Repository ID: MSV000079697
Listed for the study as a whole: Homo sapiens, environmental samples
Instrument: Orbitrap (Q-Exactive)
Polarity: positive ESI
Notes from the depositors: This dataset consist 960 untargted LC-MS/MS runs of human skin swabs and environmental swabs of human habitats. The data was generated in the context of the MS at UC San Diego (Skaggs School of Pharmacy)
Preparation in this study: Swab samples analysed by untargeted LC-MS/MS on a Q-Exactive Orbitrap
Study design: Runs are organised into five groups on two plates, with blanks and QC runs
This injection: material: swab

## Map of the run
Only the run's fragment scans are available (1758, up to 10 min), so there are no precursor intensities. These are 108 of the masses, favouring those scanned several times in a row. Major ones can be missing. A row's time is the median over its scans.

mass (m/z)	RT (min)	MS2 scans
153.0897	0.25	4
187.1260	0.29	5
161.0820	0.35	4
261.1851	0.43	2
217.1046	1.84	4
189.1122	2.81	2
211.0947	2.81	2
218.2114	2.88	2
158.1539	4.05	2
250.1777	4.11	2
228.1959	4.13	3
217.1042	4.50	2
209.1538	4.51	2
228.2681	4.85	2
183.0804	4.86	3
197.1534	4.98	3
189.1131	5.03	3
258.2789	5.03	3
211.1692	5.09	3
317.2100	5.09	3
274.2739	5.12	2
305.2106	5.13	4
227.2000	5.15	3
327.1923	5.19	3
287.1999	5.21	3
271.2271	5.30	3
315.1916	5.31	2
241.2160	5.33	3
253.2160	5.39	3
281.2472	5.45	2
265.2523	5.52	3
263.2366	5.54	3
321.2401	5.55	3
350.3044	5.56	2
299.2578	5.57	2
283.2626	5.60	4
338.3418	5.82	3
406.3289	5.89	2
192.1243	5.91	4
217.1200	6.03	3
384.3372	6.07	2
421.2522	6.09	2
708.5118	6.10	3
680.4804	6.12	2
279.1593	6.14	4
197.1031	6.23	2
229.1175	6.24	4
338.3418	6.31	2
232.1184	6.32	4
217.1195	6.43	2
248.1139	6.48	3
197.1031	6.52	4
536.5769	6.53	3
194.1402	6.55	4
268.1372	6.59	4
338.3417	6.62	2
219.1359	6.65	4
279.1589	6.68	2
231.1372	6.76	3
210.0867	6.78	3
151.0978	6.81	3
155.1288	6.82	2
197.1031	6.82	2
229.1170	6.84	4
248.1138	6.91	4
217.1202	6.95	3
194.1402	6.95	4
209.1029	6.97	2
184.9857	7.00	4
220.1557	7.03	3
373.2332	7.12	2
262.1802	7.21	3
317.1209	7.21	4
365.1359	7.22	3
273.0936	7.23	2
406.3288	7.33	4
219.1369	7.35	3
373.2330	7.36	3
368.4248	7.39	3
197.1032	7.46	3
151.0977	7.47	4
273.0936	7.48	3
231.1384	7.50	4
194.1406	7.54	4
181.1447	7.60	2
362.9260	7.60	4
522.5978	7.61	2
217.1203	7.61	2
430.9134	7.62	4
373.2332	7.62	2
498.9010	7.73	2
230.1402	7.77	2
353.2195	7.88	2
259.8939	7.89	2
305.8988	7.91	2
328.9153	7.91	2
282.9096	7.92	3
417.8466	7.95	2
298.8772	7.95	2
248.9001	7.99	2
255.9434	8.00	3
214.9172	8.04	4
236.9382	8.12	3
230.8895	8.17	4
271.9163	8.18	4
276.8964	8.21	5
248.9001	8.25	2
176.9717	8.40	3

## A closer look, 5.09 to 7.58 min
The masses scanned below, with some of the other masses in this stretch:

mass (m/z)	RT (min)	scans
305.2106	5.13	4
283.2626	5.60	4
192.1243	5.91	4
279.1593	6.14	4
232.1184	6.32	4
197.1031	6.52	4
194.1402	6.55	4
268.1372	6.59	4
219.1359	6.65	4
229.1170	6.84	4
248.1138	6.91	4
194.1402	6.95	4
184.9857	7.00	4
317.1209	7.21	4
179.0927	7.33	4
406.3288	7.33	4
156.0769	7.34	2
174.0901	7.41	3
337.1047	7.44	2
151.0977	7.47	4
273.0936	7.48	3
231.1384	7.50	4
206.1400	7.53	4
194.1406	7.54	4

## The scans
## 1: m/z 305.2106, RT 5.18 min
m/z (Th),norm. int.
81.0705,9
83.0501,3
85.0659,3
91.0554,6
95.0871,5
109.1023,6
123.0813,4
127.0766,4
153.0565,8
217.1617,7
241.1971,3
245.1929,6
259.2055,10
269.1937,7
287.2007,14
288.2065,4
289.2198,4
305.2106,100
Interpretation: Ion formula C19H29O3+; adduct and structure open.
Peak formulas, by exact mass:
- 81.0705 = C6H9+
- 83.0501 = C5H7O+
- 85.0659 = C5H9O+
- 91.0554 = C7H7+
- 109.1023 = C8H13+
- 123.0813 = C8H11O+
- 127.0766 = C7H11O2+
- 259.2055 = C18H27O+
- 287.2007 = C19H27O2+
- 305.2106 = precursor

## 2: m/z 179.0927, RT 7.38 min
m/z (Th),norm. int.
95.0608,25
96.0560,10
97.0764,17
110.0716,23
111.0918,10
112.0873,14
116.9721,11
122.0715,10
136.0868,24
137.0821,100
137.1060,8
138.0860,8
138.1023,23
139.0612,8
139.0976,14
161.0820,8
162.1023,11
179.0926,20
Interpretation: Likely formula C8H10N4O ([M+H]+, ion C8H11N4O+).
Peak formulas, by exact mass:
- 95.0608 = C5H7N2+
- 96.0560 = C4H6N3+
- 97.0764 = C5H9N2+
- 110.0716 = C5H8N3+
- 111.0918 = C6H11N2+
- 112.0873 = C5H10N3+
- 122.0715 = C6H8N3+
- 136.0868 = C7H10N3+
- 137.0821 = C6H9N4+
- 139.0612 = C5H7N4O+
- 161.0820 = C8H9N4+
- 179.0926 = precursor

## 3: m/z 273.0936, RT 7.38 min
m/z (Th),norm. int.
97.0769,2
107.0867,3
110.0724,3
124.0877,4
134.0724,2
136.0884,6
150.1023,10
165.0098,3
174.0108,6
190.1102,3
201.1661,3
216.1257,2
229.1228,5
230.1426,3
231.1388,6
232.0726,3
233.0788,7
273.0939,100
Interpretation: Unknown.

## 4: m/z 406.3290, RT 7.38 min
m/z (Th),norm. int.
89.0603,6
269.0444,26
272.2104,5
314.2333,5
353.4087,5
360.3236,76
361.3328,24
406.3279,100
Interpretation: Likely formula C23H45NO3 ([M+Na]+, ion C23H45NNaO3+). This scan alone may not settle the call.
Peak formulas, by exact mass:
- 360.3236 = C22H43NNaO+
- 406.3279 = precursor
Possible structures for C23H45NO3 [M+Na]+ (probability):
- Serinolamide A, CCCCCCCCCCCCCC=CCCC(=O)N(C)C(CO)COC: 0.26
- 11-(dodecanoylamino)undecanoic acid, CCCCCCCCCCCC(=O)NCCCCCCCCCCC(=O)O: 0.03
- none of these: 0.71

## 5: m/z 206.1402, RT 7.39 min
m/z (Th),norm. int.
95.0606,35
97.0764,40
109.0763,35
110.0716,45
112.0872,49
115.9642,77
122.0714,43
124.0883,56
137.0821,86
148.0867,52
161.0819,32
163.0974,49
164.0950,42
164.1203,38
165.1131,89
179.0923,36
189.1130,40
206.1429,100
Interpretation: Precursor loses C3H6 to 164.0950, C2H7N to 161.0819. Fragments with one fitting formula: 137.0821 C6H9N4+, 122.0714 C6H8N3+, 112.0872 C5H10N3+, 110.0716 C5H8N3+, 109.0763 C6H9N2+, 97.0764 C5H9N2+, 95.0606 C5H7N2+. Possible markers: 110.0716 (histidine immonium).

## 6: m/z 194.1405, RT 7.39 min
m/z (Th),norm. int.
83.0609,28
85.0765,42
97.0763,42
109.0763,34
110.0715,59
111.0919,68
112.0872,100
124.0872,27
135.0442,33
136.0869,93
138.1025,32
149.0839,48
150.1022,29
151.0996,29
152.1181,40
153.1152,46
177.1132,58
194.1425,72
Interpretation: Precursor loses C2H7N to 149.0839. Fragments with one fitting formula: 152.1181 C8H14N3+, 138.1025 C7H12N3+, 136.0869 C7H10N3+, 124.0872 C6H10N3+, 112.0872 C5H10N3+, 111.0919 C6H11N2+, 110.0715 C5H8N3+, 109.0763 C6H9N2+, 97.0763 C5H9N2+, 85.0765 C4H9N2+, 83.0609 C4H7N2+. Possible markers: 110.0715 (histidine immonium).

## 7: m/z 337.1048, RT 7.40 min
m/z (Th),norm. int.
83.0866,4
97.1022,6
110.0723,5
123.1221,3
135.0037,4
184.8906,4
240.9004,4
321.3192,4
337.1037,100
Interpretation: Ion formula C18H18NaO5+; adduct and structure open. This scan alone may not settle the call.

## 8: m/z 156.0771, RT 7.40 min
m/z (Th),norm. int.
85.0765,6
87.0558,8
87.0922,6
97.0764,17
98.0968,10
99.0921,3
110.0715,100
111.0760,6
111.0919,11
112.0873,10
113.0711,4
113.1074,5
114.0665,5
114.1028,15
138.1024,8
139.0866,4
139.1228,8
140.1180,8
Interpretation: [M+H]+ of C6H9N3O2; best candidate, uncertain: histidine, NC(Cc1c[nH]cn1)C(=O)O.
Peak formulas, by exact mass:
- 85.0765 = C4H9N2+
- 87.0558 = C3H7N2O+
- 97.0764 = C5H9N2+
- 110.0715 = C5H8N3+
- 112.0873 = C5H10N3+
- 114.0665 = C4H8N3O+
Possible structures for C6H9N3O2 [M+H]+ (probability):
- histidine, NC(Cc1c[nH]cn1)C(=O)O: 0.54
- none of these: 0.46

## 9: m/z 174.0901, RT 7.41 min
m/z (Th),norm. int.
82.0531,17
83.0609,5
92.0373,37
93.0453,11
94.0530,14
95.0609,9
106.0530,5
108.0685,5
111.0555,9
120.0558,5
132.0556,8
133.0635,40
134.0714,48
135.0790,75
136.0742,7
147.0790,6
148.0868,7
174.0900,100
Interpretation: Fragments with one fitting formula: 134.0714 C7H8N3+, 132.0556 C7H6N3+, 120.0558 C6H6N3+, 95.0609 C5H7N2+.

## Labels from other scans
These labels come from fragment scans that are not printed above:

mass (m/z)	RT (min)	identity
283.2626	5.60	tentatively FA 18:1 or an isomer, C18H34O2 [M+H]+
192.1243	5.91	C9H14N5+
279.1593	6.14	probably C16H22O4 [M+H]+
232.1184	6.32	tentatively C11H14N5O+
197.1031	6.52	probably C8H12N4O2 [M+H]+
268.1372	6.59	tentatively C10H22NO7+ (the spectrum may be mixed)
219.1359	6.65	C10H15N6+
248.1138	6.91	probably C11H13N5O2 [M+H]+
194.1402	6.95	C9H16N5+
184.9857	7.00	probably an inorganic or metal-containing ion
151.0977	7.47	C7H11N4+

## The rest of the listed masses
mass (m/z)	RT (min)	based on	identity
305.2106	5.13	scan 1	C19H29O3+
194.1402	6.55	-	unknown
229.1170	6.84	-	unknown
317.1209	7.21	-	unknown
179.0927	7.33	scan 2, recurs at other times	probably C8H10N4O [M+H]+ (perhaps background, or a peak's tail)
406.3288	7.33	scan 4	probably C23H45NO3 [M+Na]+
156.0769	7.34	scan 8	tentatively histidine, C6H9N3O2 [M+H]+
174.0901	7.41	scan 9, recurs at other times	unknown (perhaps background, or a peak's tail)
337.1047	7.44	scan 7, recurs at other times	probably C18H18NaO5+ (perhaps background, or a peak's tail)
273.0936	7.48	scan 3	unknown
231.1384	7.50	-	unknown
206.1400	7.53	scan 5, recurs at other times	unknown (perhaps background, or a peak's tail)
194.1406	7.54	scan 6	unknown